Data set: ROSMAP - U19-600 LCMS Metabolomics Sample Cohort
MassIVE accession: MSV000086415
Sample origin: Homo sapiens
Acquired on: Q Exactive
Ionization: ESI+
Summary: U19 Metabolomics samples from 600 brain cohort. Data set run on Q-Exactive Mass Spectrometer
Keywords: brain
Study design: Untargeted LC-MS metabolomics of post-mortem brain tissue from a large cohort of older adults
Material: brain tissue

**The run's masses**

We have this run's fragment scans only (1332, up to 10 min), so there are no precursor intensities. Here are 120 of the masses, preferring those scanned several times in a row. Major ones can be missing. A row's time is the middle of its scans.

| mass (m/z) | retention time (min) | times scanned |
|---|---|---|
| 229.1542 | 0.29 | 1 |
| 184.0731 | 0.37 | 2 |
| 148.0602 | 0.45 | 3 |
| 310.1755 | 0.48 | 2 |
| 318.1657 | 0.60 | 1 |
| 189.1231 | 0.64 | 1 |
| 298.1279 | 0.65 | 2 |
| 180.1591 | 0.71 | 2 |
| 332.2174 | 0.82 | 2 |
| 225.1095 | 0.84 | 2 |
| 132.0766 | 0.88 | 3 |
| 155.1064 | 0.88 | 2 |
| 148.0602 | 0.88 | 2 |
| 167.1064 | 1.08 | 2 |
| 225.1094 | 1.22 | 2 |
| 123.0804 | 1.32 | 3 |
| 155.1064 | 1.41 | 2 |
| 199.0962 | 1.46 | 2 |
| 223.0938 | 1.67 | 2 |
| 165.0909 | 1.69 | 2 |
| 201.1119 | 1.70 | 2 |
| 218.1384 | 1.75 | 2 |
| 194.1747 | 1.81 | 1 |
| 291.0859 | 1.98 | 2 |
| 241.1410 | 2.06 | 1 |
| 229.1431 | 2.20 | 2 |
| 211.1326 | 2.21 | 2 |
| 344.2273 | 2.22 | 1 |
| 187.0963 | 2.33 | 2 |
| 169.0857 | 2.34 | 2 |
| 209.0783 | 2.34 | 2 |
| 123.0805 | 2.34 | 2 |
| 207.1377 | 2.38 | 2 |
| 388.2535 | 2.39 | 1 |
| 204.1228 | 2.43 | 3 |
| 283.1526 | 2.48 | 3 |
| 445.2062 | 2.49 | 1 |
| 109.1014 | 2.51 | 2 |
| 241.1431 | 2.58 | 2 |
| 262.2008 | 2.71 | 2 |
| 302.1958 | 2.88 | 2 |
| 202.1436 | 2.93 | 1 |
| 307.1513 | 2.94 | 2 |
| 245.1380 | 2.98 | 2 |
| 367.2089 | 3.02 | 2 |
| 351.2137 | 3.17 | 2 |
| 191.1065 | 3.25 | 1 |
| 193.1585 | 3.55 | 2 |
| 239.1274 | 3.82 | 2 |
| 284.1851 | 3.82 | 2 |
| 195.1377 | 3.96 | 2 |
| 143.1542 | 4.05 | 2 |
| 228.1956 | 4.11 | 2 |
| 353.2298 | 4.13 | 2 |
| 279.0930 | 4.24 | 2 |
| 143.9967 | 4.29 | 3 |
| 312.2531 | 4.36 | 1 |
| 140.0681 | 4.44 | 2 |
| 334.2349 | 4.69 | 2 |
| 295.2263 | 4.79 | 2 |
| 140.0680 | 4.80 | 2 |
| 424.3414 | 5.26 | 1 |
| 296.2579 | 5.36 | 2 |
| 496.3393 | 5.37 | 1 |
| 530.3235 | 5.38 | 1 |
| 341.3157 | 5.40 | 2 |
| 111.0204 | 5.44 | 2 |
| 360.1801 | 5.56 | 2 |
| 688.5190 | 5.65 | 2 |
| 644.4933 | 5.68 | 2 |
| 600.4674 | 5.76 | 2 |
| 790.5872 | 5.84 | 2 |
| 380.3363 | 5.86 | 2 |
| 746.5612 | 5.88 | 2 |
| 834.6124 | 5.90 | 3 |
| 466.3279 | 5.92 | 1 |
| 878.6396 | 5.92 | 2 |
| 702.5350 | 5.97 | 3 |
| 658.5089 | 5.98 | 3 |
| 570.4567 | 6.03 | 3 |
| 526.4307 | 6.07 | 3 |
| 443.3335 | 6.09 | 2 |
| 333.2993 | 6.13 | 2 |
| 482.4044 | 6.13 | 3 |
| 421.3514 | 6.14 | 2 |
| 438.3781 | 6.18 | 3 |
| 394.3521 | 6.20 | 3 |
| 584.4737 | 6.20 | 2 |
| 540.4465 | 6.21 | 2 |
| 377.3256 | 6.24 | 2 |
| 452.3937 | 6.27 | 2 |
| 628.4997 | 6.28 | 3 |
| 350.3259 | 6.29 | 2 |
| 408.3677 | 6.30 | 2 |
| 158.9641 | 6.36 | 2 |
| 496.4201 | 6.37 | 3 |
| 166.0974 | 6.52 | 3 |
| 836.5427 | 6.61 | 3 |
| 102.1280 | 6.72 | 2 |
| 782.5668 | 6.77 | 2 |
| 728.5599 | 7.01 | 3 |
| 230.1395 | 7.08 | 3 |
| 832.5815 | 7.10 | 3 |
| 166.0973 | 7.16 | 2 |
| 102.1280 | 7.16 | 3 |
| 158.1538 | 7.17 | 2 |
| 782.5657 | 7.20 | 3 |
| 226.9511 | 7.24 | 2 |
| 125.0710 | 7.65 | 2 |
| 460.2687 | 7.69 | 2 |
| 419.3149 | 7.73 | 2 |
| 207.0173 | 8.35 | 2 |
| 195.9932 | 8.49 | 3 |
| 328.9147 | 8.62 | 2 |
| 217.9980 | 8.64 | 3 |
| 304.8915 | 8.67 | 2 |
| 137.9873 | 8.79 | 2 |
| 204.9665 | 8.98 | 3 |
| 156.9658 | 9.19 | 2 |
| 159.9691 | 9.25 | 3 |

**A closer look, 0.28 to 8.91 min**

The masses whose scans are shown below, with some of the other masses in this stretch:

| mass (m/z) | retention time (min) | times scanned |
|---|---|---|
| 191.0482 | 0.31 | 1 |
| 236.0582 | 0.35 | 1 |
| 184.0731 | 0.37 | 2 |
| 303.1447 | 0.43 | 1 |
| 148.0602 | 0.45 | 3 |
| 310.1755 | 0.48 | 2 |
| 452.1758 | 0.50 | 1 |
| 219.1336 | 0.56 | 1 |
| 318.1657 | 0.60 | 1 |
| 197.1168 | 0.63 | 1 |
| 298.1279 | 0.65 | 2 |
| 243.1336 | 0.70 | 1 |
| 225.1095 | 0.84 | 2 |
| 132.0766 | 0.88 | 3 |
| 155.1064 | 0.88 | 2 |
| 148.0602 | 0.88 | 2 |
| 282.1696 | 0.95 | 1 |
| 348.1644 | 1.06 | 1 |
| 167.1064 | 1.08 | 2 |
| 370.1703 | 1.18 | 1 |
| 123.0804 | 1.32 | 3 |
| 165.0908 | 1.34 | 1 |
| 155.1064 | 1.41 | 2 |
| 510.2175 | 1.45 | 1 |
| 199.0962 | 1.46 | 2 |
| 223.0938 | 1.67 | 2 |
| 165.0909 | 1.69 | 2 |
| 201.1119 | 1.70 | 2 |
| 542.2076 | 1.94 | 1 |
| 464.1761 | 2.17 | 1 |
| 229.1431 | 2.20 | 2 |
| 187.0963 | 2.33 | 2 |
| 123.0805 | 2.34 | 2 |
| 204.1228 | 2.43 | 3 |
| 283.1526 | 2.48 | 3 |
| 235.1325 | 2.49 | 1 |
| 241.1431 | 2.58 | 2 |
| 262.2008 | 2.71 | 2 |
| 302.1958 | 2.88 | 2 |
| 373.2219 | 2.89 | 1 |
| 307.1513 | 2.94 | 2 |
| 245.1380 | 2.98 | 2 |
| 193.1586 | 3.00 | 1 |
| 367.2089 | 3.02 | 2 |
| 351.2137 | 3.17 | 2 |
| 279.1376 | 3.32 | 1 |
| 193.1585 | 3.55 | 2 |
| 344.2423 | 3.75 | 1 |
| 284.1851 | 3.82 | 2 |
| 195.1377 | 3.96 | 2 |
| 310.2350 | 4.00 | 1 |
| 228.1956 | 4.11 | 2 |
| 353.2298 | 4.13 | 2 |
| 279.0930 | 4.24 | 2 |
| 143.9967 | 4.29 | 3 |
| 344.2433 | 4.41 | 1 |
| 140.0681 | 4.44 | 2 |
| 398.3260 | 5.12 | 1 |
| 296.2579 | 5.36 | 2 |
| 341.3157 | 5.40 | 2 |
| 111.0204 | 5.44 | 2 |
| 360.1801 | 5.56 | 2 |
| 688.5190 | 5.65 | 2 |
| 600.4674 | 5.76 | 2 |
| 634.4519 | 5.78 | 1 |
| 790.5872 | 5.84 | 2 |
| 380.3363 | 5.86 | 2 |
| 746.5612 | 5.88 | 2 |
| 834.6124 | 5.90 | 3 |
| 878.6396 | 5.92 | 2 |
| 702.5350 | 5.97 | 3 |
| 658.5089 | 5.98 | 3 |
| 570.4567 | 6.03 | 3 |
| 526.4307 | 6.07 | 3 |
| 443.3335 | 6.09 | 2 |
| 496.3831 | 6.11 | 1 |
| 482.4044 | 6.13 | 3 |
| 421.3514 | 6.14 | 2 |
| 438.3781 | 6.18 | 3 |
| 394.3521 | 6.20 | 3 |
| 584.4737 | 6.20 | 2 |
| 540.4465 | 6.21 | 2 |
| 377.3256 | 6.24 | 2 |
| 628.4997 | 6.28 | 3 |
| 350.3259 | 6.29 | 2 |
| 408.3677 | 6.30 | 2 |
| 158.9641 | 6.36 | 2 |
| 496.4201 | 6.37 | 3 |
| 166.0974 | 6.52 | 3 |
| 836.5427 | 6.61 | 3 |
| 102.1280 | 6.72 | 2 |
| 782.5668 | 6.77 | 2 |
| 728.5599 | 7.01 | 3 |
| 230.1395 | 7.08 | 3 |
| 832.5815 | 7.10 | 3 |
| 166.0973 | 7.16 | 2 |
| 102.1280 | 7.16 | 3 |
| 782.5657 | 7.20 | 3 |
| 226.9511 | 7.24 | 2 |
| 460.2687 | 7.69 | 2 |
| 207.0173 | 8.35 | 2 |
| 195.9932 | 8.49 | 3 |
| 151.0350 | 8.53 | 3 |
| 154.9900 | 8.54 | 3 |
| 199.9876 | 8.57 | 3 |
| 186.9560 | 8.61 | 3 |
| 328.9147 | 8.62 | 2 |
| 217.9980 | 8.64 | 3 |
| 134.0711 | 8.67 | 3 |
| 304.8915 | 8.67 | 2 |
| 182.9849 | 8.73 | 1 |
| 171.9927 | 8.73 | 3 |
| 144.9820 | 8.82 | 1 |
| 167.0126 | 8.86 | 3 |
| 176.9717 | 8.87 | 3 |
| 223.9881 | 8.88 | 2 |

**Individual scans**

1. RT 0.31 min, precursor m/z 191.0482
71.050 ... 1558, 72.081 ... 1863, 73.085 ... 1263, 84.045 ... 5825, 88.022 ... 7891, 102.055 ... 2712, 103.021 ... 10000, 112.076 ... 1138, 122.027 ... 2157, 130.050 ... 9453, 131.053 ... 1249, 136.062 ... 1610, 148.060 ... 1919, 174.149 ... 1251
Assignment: C6H11N2O3S+; most likely C6H10N2O3S as [M+H]+. No structure assigned. Estimated probability 0.77. Likely class: Carboxylic acids and derivatives.
Peak formulas, by exact mass: 71.050 C4H7O+ loss of C2H4N2O2S | 72.081 C4H10N+ loss of C2HNO3S | 84.045 C4H6NO+ loss of C2H5NO2S | 88.022 C3H6NS+ loss of C3H5NO3 | 102.055 C4H8NO2+ loss of C2H3NOS | 103.021 C4H7OS+ loss of C2H4N2O2 | 112.076 C6H10NO+ loss of HNO2S | 122.027 C3H8NO2S+ loss of C3H3NO | 130.050 C5H8NO3+ loss of CH3NS
Chance of each structure for C6H10N2O3S [M+H]+: 2-[[(4R)-1,3-thiazolidine-4-carbonyl]amino]acetic acid, O=C(O)CNC(=O)C1CSCN1 (in silico) 0.11 | other 0.89

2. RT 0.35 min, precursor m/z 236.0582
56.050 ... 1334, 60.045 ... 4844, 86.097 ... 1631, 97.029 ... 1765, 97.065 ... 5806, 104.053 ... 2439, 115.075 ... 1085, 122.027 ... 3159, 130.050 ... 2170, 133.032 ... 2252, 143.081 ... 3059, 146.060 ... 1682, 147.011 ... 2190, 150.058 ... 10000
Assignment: C8H14NO5S+; most likely C8H13NO5S as [M+H]+. No structure assigned. Estimated probability 0.97.
Peak formulas, by exact mass: 56.050 C3H6N+ loss of C5H8O5S | 60.045 C2H6NO+ loss of C6H8O4S | 86.097 C5H12N+ loss of C3H2O5S | 97.029 C5H5O2+ loss of C3H9NO3S | 97.065 C6H9O+ loss of C2H5NO4S | 104.053 C4H10NS+ loss of C4H4O5 | 115.075 C6H11O2+ loss of C2H3NO3S | 122.027 C3H8NO2S+ loss of C5H6O3 | 130.050 C5H8NO3+ loss of C3H6O2S | 133.032 C5H9O2S+ loss of C3H5NO3 | 147.011 C5H7O3S+ loss of C3H7NO2 | 150.058 C5H12NO2S+ loss of C3H2O3

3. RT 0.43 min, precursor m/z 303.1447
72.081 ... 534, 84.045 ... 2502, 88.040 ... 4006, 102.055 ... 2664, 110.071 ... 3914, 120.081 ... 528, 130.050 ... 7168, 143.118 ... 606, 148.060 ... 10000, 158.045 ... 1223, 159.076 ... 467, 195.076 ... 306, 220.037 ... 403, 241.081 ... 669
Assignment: C15H19N4O3+; most likely C15H18N4O3 as [M+H]+. No structure assigned. Estimated probability 0.96. Likely class: Carboxylic acids and derivatives.
Peak formulas, by exact mass: 72.081 C4H10N+ | 84.045 C4H6NO+ | 88.040 C3H6NO2+ | 102.055 C4H8NO2+ | 110.071 C5H8N3+ loss of C10H11NO3 | 120.081 C8H10N+ loss of C7H9N3O3 | 130.050 C5H8NO3+ loss of C10H11N3 | 143.118 C7H15N2O+ loss of C8H4N2O2 | 159.076 C6H11N2O3+ loss of C9H8N2
Chance of each structure for C15H18N4O3 [M+H]+: Histidinyl-Phenylalanine, NC(Cc1cnc[nH]1)C(=O)NC(Cc1ccccc1)C(=O)O 0.32 | Phe-his, NC(Cc1ccccc1)C(=O)NC(Cc1cnc[nH]1)C(=O)O 0.04 | other 0.64

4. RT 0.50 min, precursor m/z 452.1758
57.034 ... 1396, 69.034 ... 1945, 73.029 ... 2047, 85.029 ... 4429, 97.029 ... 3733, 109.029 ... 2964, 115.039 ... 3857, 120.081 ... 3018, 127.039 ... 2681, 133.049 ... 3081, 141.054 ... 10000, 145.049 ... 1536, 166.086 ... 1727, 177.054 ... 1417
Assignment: Ion formula C18H30NO12+; adduct and structure open. Estimated probability 0.99.
Peak formulas, by exact mass: 57.034 C3H5O+ | 69.034 C4H5O+ | 73.029 C3H5O2+ | 85.029 C4H5O2+ | 97.029 C5H5O2+ | 109.029 C6H5O2+ | 115.039 C5H7O3+ | 127.039 C6H7O3+ | 133.049 C5H9O4+ | 141.054 C7H9O3+ | 145.049 C6H9O4+ | 166.086 C9H12NO2+ | 177.054 C10H9O3+

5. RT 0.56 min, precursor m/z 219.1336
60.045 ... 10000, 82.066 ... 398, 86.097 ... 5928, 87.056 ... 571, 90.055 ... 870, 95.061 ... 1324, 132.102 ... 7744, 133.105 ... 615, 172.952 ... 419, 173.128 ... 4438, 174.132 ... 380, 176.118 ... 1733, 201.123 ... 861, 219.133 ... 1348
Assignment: [M+H]+, C9H18N2O4, CC(C)CC(NC(=O)C(N)CO)C(=O)O, Serylleucine [level 2] Isomers are not excluded. (Carboxylic acids and derivatives).
Peak formulas, by exact mass: 60.045 C2H6NO+ loss of C7H13NO3 | 86.097 C5H12N+ loss of C4H7NO4 | 87.056 C3H7N2O+ loss of C6H12O3 | 90.055 C3H8NO2+ loss of C6H11NO2 | 132.102 C6H14NO2+ loss of C3H5NO2 | 173.128 C8H17N2O2+ loss of CH2O2 | 201.123 C9H17N2O3+ loss of H2O | 219.133 C9H19N2O4+ (precursor)

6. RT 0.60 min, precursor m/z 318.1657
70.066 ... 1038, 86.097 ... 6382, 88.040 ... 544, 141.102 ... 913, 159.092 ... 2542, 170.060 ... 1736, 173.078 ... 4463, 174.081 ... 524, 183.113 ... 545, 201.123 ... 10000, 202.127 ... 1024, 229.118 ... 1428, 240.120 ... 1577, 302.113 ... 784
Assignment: C13H24N3O6+; most likely C13H23N3O6 as [M+H]+. No structure assigned. Estimated probability 0.98. Likely class: Polypeptides.
Peak formulas, by exact mass: 70.066 C4H8N+ | 86.097 C5H12N+ | 88.040 C3H6NO2+ | 141.102 C7H13N2O+ loss of C6H11NO5 | 159.092 C10H11N2+ | 170.060 C11H8NO+ | 183.113 C9H15N2O2+ loss of C4H9NO4 | 201.123 C9H17N2O3+ loss of C4H7NO3 | 229.118 C10H17N2O4+ loss of C3H7NO2
Chance of each structure for C13H23N3O6 [M+H]+: Asp-Ile-Ala, CCC(C)C(NC(=O)C(N)CC(=O)O)C(=O)NC(C)C(=O)O 0.30 | Ile-Asp-Ala, CCC(C)C(N)C(=O)NC(CC(=O)O)C(=O)NC(C)C(=O)O 0.04 | other 0.66

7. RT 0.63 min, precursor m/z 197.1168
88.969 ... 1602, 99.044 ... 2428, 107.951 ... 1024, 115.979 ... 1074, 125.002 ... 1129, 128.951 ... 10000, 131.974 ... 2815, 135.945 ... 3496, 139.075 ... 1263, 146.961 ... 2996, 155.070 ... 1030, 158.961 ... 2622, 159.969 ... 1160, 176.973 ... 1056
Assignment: Best ion formula, uncertain: C11H17O3+. This spectrum alone may not be enough to confirm it. Much of the strong signal is not assigned to this ion.

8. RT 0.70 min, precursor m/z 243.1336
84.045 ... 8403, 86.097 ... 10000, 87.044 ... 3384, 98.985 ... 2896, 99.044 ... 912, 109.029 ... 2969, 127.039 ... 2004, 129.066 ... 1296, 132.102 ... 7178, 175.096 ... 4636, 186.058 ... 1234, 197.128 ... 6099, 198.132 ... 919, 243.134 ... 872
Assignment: Ion formula C11H19N2O4+; adduct and structure open. Estimated probability 1.00. Likely class: Carboxylic acids and derivatives.
Peak formulas, by exact mass: 84.045 C4H6NO+ loss of C7H13NO3 | 86.097 C5H12N+ loss of C6H7NO4 | 87.044 C4H7O2+ loss of C7H12N2O2 | 99.044 C5H7O2+ loss of C6H12N2O2 | 109.029 C6H5O2+ loss of C5H14N2O2 | 127.039 C6H7O3+ loss of C5H12N2O | 129.066 C5H9N2O2+ loss of C6H10O2 | 132.102 C6H14NO2+ loss of C5H5NO2 | 175.096 C8H15O4+ loss of C3H4N2 | 197.128 C10H17N2O2+ loss of CH2O2 | 243.134 C11H19N2O4+ (precursor)

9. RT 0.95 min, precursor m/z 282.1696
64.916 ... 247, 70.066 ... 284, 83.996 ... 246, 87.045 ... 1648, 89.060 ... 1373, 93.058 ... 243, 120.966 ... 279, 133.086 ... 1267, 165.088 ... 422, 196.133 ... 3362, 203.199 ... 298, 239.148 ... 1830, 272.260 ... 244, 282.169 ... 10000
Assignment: Ion formula C15H24NO4+; adduct and structure open. Estimated probability 1.00.
Peak formulas, by exact mass: 70.066 C4H8N+ | 87.045 C4H7O2+ loss of C11H17NO2 | 196.133 C11H18NO2+ loss of C4H6O2 | 282.169 C15H24NO4+ (precursor)

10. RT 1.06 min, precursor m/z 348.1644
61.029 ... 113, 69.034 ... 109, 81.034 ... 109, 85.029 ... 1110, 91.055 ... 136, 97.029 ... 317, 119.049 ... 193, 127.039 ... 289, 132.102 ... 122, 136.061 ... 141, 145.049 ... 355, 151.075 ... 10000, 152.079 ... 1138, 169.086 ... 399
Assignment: Level 3: C15H22O8 | [M+NH4]+ | Homovanillyl alcohol 4-O-glucoside or isomer | COc1cc(CCO)ccc1OC1OC(CO)C(O)C(O)C1O. Compound class: Organooxygen compounds.
Peak formulas, by exact mass: 81.034 C5H5O+ | 85.029 C4H5O2+ | 91.055 C7H7+ | 119.049 C8H7O+ | 145.049 C6H9O4+ | 151.075 C9H11O2+ loss of C6H15NO6 | 169.086 C9H13O3+ loss of C6H13NO5

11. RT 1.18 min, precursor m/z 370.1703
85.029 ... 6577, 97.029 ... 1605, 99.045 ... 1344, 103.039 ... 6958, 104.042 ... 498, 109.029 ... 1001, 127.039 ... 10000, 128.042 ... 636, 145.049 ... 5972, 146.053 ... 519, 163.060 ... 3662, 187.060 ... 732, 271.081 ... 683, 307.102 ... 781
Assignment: C14H28NO10+; most likely C14H24O10 as [M+NH4]+. No structure assigned. Estimated probability 1.00.
Peak formulas, by exact mass: 85.029 C4H5O2+ | 97.029 C5H5O2+ | 99.045 C5H7O2+ | 103.039 C4H7O3+ | 109.029 C6H5O2+ | 127.039 C6H7O3+ | 145.049 C6H9O4+ | 163.060 C6H11O5+ | 187.060 C8H11O5+ | 271.081 C12H15O7+ | 307.102 C12H19O9+
Chance of each structure for C14H24O10 [M+NH4]+: CCOC1OC(COC(=O)CC(C)(O)CC(=O)O)C(O)C(O)C1O 0.23 | CCOC1OC(CO)C(OC(=O)CC(C)(O)CC(=O)O)C(O)C1O 0.07 | other 0.70

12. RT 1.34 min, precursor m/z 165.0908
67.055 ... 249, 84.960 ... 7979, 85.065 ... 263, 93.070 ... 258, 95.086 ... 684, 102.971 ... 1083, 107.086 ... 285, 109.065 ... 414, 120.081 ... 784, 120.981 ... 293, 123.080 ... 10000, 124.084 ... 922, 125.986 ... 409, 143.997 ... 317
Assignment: Ion formula C10H13O2+; adduct and structure open. Estimated probability 0.96.
Peak formulas, by exact mass: 95.086 C7H11+ loss of C3H2O2 | 109.065 C7H9O+ loss of C3H4O | 123.080 C8H11O+ loss of C2H2O

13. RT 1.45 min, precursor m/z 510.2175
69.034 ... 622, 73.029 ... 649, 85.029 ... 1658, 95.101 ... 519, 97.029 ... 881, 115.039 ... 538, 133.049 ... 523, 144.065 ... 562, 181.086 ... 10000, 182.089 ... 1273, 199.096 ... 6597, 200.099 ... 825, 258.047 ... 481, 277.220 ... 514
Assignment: C21H36NO13+; most likely C21H32O13 as [M+NH4]+. No structure assigned. Estimated probability 0.92.
Peak formulas, by exact mass: 69.034 C4H5O+ | 73.029 C3H5O2+ | 85.029 C4H5O2+ | 97.029 C5H5O2+ | 115.039 C5H7O3+ | 133.049 C5H9O4+ | 181.086 C10H13O3+ | 199.096 C10H15O4+

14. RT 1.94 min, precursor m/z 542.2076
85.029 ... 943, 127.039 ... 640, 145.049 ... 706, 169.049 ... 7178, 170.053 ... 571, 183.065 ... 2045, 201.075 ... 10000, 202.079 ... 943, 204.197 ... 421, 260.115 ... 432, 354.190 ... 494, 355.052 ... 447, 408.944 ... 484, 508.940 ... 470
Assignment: C21H36NO15+; most likely C21H32O15 as [M+NH4]+. No structure assigned. Estimated probability 0.96. Likely class: Organooxygen compounds.
Peak formulas, by exact mass: 85.029 C4H5O2+ | 127.039 C6H7O3+ | 145.049 C6H9O4+ | 169.049 C8H9O4+ | 183.065 C9H11O4+ | 201.075 C9H13O5+ | 355.052 C11H15O13+ loss of C10H21NO2
Chance of each structure for C21H32O15 [M+NH4]+: COc1cc(OC2OC(CO)C(O)C(O)C2O)c(OC)c(OC)c1OC1OC(CO)C(O)C(O)C1O (in silico) 0.13 | COc1cc(OC)c(OC2OC(CO)C(O)C(O)C2O)c(OC)c1OC1OC(CO)C(O)C(O)C1O (in silico) 0.03 | other 0.84

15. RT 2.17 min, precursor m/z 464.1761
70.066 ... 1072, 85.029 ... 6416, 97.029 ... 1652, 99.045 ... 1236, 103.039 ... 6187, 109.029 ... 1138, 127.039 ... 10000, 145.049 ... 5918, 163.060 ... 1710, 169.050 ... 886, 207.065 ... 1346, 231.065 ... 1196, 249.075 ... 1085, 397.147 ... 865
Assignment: C19H30NO12+; most likely C19H26O12 as [M+NH4]+. No structure assigned. Estimated probability 0.95.
Peak formulas, by exact mass: 85.029 C4H5O2+ | 97.029 C5H5O2+ | 99.045 C5H7O2+ | 103.039 C4H7O3+ | 109.029 C6H5O2+ | 127.039 C6H7O3+ | 145.049 C6H9O4+ | 163.060 C6H11O5+ | 169.050 C8H9O4+ | 207.065 C11H11O4+ | 231.065 C13H11O4+ | 249.075 C13H13O5+
Chance of each structure for C19H26O12 [M+NH4]+: COc1cc(OC2OC(COC(=O)CC(C)(O)CC(=O)O)C(O)C(O)C2O)ccc1O 0.13 | other 0.87

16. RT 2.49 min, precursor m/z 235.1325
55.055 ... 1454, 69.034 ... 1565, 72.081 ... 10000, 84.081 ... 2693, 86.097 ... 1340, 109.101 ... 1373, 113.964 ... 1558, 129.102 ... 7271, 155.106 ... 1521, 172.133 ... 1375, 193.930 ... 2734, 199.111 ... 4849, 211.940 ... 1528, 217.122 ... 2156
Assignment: Losses from the precursor: H2O to 217.122, 2 H2O to 199.111. Low-mass fragments fit 172.133 C9H18NO2+, 155.106 C9H15O2+, 129.102 C6H13N2O+, 109.101 C8H13+, 86.097 C5H12N+, 84.081 C5H10N+. Commonly read as 84.081 (lysine or pipecolate immonium), though other structures fit.

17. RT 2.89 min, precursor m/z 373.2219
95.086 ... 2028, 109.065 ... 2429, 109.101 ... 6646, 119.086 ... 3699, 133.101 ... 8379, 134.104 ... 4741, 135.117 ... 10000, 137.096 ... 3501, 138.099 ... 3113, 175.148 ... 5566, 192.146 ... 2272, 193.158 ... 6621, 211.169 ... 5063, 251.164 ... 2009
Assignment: C19H33O7+; most likely C19H32O7 as [M+H]+. No structure assigned. Estimated probability 0.94. Likely class: Fatty Acyls.
Peak formulas, by exact mass: 95.086 C7H11+ | 109.065 C7H9O+ | 109.101 C8H13+ | 119.086 C9H11+ | 133.101 C10H13+ | 135.117 C10H15+ | 137.096 C9H13O+ | 175.148 C13H19+ loss of C6H14O7 | 193.158 C13H21O+ loss of C6H12O6 | 211.169 C13H23O2+ loss of C6H10O5 | 251.164 C15H23O3+ loss of C4H10O4

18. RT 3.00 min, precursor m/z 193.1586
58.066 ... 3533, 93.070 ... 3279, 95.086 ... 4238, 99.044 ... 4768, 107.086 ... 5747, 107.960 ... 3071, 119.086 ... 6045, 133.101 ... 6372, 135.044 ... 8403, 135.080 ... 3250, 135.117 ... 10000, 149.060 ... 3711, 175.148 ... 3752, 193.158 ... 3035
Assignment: C13H21O+; most likely C13H20O as [M+H]+. No structure assigned. Estimated probability 0.86.
Peak formulas, by exact mass: 93.070 C7H9+ loss of C6H12O | 95.086 C7H11+ loss of C6H10O | 107.086 C8H11+ loss of C5H10O | 119.086 C9H11+ loss of C4H10O | 133.101 C10H13+ loss of C3H8O | 135.080 C9H11O+ loss of C4H10 | 135.117 C10H15+ loss of C3H6O | 175.148 C13H19+ loss of H2O | 193.158 C13H21O+ (precursor)
Chance of each structure for C13H20O [M+H]+: Ionone, CC(=O)C=CC1C(C)=CCCC1(C)C 0.34 | beta-ionone, CC(=O)C=CC1=C(C)CCCC1(C)C 0.19 | CC(=O)CCC1=C(C)C=CCC1(C)C 0.06 | other 0.41

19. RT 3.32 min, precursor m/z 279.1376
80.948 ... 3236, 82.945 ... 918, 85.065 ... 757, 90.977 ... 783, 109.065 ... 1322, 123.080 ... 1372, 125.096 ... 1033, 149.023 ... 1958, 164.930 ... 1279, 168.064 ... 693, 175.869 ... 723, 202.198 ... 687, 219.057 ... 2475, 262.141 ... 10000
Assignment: Low-mass fragments fit 125.096 C8H13O+, 109.065 C7H9O+, 85.065 C5H9O+.

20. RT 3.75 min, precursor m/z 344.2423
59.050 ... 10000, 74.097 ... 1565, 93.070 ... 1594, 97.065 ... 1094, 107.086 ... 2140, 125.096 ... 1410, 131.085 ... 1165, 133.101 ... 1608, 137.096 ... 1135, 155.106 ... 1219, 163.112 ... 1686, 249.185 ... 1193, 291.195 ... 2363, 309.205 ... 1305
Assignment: Best ion formula, uncertain: C18H34NO5+. Estimated probability 0.80.
Peak formulas, by exact mass: 59.050 C3H7O+ | 74.097 C4H12N+ | 93.070 C7H9+ | 97.065 C6H9O+ | 107.086 C8H11+ | 125.096 C8H13O+ | 131.085 C10H11+ | 133.101 C10H13+ | 137.096 C9H13O+ | 155.106 C9H15O2+ loss of C9H19NO3 | 163.112 C11H15O+ | 249.185 C16H25O2+ | 291.195 C18H27O3+ loss of 2 H2O + NH3

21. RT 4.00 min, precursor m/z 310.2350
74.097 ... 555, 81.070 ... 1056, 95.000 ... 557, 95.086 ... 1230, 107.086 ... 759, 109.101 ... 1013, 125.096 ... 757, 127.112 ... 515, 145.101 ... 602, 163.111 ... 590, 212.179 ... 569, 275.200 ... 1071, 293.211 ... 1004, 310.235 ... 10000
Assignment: Ion formula C16H33NNaO3+; adduct and structure open. This ion alone may not settle the call. Estimated probability 0.96.
Peak formulas, by exact mass: 74.097 C4H12N+ | 81.070 C6H9+ | 95.086 C7H11+ | 107.086 C8H11+ | 109.101 C8H13+ | 125.096 C8H13O+ | 127.112 C8H15O+ loss of C8H18NNaO2 | 145.101 C11H13+ | 163.111 C11H15O+ | 310.235 C16H33NNaO3+ (precursor)

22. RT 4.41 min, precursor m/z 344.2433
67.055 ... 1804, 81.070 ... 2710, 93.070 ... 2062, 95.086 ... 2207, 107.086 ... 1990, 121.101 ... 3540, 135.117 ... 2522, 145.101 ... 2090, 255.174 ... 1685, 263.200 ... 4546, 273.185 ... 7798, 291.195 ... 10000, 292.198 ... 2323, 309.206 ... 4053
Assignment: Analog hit: alprostadil | CCCCCC(O)C=CC1C(O)CC(=O)C1CCCCCCC(=O)O | [M+NH4]+ | delta -28.0313 | -C2H4. Likely C18H30O5, observed as [M+NH4]+. The link is tentative.
Peak formulas, by exact mass: 67.055 C5H7+ | 81.070 C6H9+ | 93.070 C7H9+ | 95.086 C7H11+ | 107.086 C8H11+ | 121.101 C9H13+ | 135.117 C10H15+ | 145.101 C11H13+ | 263.200 C17H27O2+ | 273.185 C18H25O2+ | 291.195 C18H27O3+ loss of 2 H2O + NH3 | 309.206 C18H29O4+ loss of H2O + NH3

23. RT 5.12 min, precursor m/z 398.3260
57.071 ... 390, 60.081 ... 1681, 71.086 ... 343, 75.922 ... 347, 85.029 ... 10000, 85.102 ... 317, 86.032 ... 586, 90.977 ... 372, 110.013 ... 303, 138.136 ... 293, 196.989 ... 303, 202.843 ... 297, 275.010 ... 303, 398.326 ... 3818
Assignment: Ion formula C23H44NO4+; adduct and structure open. Estimated probability 1.00. Likely class: Fatty Acyls.
Peak formulas, by exact mass: 60.081 C3H10N+ | 85.029 C4H5O2+ | 398.326 C23H44NO4+ (precursor)

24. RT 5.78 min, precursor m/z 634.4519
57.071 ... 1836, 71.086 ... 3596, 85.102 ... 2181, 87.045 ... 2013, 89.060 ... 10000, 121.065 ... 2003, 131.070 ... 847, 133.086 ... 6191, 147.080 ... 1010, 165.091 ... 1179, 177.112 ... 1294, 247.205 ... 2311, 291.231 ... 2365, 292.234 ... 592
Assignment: [M+NH4]+ of Nonoxynol-9 (C33H60O10); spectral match. CCCCCCCCCc1ccc(OCCOCCOCCOCCOCCOCCOCCOCCOCCO)cc1. (Benzenoids > Phenol ethers).
Peak formulas, by exact mass: 57.071 C4H9+ | 71.086 C5H11+ | 85.102 C6H13+ | 87.045 C4H7O2+ | 89.060 C4H9O2+ | 121.065 C8H9O+ | 131.070 C6H11O3+ | 133.086 C6H13O3+ | 147.080 C10H11O+ | 165.091 C10H13O2+ | 177.112 C8H17O4+ | 247.205 C17H27O+ | 291.231 C19H31O2+

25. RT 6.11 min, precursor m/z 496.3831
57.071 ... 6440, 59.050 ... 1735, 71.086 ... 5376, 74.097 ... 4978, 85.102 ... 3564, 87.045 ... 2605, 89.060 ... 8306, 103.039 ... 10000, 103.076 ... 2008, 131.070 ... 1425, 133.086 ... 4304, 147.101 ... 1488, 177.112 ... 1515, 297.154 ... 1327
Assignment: Ion formula C25H54NO8+; adduct and structure open. Estimated probability 0.93. Likely class: Carboxylic acids and derivatives.
Peak formulas, by exact mass: 57.071 C4H9+ | 59.050 C3H7O+ | 71.086 C5H11+ | 85.102 C6H13+ | 87.045 C4H7O2+ | 89.060 C4H9O2+ | 103.039 C4H7O3+ | 103.076 C5H11O2+ | 131.070 C6H11O3+ | 133.086 C6H13O3+ | 147.101 C7H15O3+ | 177.112 C8H17O4+ | 297.154 C12H25O8+ loss of C13H29N

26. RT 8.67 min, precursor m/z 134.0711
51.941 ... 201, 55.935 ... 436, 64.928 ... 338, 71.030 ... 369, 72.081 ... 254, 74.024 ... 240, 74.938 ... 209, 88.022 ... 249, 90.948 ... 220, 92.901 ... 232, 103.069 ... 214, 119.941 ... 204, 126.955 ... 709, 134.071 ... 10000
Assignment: Best ion formula, uncertain: C7H8N3+. This spectrum alone may not be enough to confirm it.

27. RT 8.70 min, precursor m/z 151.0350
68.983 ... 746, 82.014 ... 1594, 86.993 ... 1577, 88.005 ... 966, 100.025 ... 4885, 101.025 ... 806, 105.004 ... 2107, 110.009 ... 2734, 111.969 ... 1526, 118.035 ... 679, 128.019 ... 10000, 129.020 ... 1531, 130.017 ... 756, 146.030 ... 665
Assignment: Likely magnesium adduct ion: MgC5H7N2O2+. Estimated probability 0.79.

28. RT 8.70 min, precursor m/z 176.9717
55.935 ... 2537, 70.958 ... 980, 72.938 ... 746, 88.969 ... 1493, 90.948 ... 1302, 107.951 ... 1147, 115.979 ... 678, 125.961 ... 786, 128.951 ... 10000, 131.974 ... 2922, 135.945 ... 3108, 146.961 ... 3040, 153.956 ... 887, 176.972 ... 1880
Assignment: Likely inorganic or metal-containing ion. Estimated probability 0.80.

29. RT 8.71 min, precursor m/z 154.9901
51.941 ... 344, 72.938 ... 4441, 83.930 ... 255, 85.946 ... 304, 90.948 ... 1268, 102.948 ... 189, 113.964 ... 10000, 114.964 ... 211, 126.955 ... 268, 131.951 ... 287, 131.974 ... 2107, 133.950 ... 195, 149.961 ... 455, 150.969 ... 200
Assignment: Likely inorganic or metal-containing ion. Estimated probability 0.80.

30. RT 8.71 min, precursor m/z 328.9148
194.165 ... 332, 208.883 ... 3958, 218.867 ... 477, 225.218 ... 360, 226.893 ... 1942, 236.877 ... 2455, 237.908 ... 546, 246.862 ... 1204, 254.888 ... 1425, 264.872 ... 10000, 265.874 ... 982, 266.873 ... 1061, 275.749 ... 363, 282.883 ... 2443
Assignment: Likely inorganic or metal-containing ion. Estimated probability 0.80.

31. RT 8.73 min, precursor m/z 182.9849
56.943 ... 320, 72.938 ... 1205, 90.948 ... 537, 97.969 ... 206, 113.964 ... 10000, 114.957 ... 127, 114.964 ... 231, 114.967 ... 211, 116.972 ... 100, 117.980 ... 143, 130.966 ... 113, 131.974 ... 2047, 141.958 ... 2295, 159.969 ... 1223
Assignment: Likely inorganic or metal-containing ion. Estimated probability 0.80.

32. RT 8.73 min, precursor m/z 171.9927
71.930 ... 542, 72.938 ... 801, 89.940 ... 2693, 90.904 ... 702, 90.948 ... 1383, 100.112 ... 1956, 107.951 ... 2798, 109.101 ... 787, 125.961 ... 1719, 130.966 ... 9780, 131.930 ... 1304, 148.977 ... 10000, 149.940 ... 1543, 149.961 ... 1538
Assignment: Likely inorganic or metal-containing ion. Estimated probability 0.80.

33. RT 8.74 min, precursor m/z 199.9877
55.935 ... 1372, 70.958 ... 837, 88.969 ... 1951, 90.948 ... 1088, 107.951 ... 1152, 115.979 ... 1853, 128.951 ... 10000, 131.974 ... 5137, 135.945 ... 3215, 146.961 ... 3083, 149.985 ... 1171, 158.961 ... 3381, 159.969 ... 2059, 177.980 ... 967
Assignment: Likely inorganic or metal-containing ion. Estimated probability 0.80.

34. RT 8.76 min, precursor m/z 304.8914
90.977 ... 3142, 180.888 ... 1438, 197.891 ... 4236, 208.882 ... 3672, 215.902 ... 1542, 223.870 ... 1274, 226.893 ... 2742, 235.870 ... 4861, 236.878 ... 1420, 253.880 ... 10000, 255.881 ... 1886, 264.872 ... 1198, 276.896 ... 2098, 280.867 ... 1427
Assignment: Likely inorganic or metal-containing ion. Estimated probability 0.80.

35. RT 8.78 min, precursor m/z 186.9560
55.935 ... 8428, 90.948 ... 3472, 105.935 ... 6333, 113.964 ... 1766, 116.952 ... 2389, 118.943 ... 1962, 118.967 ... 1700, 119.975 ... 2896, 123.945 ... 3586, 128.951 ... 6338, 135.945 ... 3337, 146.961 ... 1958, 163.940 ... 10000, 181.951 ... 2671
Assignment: Likely inorganic or metal-containing ion. Estimated probability 0.80.

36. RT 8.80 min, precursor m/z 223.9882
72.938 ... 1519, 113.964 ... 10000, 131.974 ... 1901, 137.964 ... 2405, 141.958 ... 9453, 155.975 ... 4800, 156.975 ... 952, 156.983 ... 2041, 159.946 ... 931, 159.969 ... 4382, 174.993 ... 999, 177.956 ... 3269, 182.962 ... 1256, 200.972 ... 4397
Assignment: Likely inorganic or metal-containing ion. Estimated probability 0.80.

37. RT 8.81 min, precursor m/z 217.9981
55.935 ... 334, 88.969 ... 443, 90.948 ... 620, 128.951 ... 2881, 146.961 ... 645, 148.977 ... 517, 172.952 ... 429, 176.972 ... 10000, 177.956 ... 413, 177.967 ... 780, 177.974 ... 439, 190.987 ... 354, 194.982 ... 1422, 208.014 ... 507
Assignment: Likely inorganic or metal-containing ion. Estimated probability 0.80.

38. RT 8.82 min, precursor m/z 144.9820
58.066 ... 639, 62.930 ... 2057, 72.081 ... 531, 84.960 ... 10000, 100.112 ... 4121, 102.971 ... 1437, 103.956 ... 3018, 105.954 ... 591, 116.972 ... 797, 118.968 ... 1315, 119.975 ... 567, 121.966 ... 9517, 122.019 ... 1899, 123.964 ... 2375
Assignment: Likely inorganic or metal-containing ion. Estimated probability 0.80.

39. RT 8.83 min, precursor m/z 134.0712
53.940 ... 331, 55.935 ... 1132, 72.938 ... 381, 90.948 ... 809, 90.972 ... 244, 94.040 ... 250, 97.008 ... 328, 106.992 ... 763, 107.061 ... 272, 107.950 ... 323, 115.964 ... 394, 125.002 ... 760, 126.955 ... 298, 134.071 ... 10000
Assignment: Best ion formula, uncertain: C7H8N3+. This spectrum alone may not be enough to confirm it.

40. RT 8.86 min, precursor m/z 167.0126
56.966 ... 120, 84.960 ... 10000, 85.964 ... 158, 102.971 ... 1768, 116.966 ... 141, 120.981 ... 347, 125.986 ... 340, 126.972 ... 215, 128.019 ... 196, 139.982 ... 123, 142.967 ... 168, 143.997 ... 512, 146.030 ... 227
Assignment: Likely inorganic or metal-containing ion. Estimated probability 0.80.

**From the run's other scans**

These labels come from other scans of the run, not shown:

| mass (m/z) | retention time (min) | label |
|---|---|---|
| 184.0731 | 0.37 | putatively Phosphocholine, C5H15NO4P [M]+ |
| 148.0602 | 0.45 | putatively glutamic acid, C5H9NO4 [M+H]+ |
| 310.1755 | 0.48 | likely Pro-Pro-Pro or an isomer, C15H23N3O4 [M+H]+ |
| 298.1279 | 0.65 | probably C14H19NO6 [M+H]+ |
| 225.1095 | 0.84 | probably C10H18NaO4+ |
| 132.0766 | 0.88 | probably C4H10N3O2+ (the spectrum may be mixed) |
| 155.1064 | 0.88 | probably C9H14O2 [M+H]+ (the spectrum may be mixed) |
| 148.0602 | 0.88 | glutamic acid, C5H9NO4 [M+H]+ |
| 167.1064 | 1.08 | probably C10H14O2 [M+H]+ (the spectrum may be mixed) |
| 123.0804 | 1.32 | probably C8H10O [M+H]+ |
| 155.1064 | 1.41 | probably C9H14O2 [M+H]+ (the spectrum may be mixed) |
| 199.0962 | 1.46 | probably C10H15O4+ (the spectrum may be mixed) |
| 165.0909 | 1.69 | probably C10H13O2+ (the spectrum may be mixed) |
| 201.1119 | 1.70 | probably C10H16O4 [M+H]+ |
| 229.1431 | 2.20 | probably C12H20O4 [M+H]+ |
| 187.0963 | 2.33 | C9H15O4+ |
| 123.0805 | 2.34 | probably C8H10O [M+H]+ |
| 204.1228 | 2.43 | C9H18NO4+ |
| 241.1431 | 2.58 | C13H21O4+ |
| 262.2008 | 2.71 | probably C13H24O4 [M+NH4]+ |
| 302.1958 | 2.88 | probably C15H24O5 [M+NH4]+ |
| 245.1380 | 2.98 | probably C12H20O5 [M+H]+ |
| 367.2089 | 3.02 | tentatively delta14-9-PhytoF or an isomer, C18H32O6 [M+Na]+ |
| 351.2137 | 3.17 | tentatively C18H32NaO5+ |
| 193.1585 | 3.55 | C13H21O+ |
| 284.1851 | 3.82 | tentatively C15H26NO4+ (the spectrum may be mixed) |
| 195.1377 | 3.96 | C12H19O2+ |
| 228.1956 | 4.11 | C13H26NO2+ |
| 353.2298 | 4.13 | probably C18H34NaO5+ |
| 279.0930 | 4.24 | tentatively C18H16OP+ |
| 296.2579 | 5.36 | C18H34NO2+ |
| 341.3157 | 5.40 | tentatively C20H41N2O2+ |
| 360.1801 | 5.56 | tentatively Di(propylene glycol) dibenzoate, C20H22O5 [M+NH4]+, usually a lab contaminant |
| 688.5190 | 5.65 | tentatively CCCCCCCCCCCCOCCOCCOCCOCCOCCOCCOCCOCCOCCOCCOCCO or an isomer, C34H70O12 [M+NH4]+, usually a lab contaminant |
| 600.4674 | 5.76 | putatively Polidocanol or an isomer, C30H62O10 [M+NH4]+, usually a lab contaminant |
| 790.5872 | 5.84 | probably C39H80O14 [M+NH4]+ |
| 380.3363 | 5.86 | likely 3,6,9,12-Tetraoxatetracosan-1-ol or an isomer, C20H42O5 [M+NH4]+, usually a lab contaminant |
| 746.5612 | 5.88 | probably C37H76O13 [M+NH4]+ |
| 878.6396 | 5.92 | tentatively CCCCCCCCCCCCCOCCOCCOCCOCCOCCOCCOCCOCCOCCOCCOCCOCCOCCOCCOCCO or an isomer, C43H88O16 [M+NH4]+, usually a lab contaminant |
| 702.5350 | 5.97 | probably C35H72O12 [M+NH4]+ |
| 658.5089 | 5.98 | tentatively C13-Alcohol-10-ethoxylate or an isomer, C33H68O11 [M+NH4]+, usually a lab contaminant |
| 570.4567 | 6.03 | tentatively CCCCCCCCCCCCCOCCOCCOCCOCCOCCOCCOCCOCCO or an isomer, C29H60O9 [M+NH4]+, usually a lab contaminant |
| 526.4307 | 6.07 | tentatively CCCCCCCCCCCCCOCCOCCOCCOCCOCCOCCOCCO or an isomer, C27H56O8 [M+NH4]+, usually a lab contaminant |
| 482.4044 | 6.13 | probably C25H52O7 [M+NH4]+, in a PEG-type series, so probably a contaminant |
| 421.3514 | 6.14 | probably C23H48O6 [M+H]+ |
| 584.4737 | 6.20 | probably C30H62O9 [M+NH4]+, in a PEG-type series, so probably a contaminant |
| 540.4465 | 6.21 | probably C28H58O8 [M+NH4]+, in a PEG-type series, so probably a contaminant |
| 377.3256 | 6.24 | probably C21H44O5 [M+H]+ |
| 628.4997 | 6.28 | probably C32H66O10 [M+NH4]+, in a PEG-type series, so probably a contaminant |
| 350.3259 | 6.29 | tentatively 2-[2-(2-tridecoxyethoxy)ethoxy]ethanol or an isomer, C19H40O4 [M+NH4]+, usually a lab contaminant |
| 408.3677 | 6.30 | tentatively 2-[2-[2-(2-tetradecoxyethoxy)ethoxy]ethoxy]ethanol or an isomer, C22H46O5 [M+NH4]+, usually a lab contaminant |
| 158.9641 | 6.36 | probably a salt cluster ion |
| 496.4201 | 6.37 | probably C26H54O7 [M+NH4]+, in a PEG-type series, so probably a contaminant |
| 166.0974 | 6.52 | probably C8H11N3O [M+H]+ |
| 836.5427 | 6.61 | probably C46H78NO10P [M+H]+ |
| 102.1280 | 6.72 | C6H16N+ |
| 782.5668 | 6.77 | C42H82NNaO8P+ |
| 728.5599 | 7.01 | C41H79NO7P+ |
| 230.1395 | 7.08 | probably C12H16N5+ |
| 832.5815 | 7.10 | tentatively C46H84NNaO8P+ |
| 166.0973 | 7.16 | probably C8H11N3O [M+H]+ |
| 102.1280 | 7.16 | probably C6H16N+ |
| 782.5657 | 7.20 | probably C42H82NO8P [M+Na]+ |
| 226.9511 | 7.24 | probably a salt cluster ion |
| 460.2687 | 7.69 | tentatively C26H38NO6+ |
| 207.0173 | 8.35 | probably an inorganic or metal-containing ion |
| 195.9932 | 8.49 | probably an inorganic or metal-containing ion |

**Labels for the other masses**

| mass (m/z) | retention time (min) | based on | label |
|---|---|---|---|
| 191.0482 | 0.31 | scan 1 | probably C6H10N2O3S [M+H]+ |
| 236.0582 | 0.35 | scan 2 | probably C8H13NO5S [M+H]+ |
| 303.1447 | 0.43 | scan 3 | probably C15H18N4O3 [M+H]+ |
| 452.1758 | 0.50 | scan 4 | C18H30NO12+ |
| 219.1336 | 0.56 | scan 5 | putatively Serylleucine or an isomer, C9H18N2O4 [M+H]+ |
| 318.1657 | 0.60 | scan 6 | probably C13H23N3O6 [M+H]+ |
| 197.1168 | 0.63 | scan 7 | tentatively C11H17O3+ (the spectrum may be mixed) |
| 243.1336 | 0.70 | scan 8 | C11H19N2O4+ |
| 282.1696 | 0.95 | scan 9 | C15H24NO4+ |
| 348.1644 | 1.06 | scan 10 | tentatively Homovanillyl alcohol 4-O-glucoside or an isomer, C15H22O8 [M+NH4]+ |
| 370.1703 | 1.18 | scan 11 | probably C14H24O10 [M+NH4]+ |
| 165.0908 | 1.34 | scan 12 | C10H13O2+ |
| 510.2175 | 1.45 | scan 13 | probably C21H32O13 [M+NH4]+ |
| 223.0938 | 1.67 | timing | probably [M+Na]+ of the molecule that gives 201.1119 (C10H16O4) |
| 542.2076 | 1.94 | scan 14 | probably C21H32O15 [M+NH4]+ |
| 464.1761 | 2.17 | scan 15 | probably C19H26O12 [M+NH4]+ |
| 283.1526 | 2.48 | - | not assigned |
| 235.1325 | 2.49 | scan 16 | not assigned |
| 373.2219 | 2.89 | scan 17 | probably C19H32O7 [M+H]+ |
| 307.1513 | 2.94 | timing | probably [M+Na]+ of the molecule that gives 302.1958 (C15H24O5) |
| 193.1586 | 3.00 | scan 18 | probably C13H20O [M+H]+ |
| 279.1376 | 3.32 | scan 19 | not assigned |
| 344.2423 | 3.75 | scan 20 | tentatively C18H34NO5+ |
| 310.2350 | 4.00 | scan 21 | probably C16H33NNaO3+ |
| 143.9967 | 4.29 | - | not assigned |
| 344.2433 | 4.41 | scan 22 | probably C18H30O5 [M+NH4]+ |
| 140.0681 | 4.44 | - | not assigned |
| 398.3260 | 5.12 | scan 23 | C23H44NO4+ |
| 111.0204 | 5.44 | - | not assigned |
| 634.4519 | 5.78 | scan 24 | putatively Nonoxynol-9, C33H60O10 [M+NH4]+, usually a lab contaminant |
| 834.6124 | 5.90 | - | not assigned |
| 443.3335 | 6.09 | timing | probably [M+Na]+ of the molecule that gives 421.3514 (C23H48O6) |
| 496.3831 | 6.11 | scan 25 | C25H54NO8+ |
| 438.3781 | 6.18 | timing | probably [M+NH4]+ of the molecule that gives 421.3514 (C23H48O6) |
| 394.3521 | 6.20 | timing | probably [M+NH4]+ of the molecule that gives 377.3256 (C21H44O5) |
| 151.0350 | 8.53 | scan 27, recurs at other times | probably a magnesium adduct ion (perhaps background, or a peak's tail) |
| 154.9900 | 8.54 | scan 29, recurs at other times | probably an inorganic or metal-containing ion (perhaps background, or a peak's tail) |
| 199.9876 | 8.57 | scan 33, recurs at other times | probably an inorganic or metal-containing ion (perhaps background, or a peak's tail) |
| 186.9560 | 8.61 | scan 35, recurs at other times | probably an inorganic or metal-containing ion (perhaps background, or a peak's tail) |
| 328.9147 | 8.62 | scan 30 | probably an inorganic or metal-containing ion |
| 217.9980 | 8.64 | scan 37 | probably an inorganic or metal-containing ion |
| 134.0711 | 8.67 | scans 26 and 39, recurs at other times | tentatively C7H8N3+ (perhaps background, or a peak's tail) |
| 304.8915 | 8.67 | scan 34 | probably an inorganic or metal-containing ion |
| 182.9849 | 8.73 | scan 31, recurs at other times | probably an inorganic or metal-containing ion (perhaps background, or a peak's tail) |
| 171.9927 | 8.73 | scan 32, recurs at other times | probably an inorganic or metal-containing ion (perhaps background, or a peak's tail) |
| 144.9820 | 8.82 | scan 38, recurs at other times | probably an inorganic or metal-containing ion (perhaps background, or a peak's tail) |
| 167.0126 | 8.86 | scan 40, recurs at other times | probably an inorganic or metal-containing ion (perhaps background, or a peak's tail) |
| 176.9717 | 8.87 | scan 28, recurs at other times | probably an inorganic or metal-containing ion (perhaps background, or a peak's tail) |
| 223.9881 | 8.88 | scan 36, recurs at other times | probably an inorganic or metal-containing ion (perhaps background, or a peak's tail) |

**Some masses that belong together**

- At 1.70 min, 2 masses probably come from one molecule, C10H16O4: 201.1119 [M+H]+ and 223.0938 [M+Na]+.
- At 2.88 min, 2 masses probably come from one molecule, C15H24O5: 302.1958 [M+NH4]+ and 307.1513 [M+Na]+.
- At 6.14 min, 3 masses probably come from one molecule, C23H48O6: 421.3514 [M+H]+, 443.3335 [M+Na]+ and 438.3781 [M+NH4]+.
- At 6.24 min, 2 masses probably come from one molecule, C21H44O5: 377.3256 [M+H]+ and 394.3521 [M+NH4]+.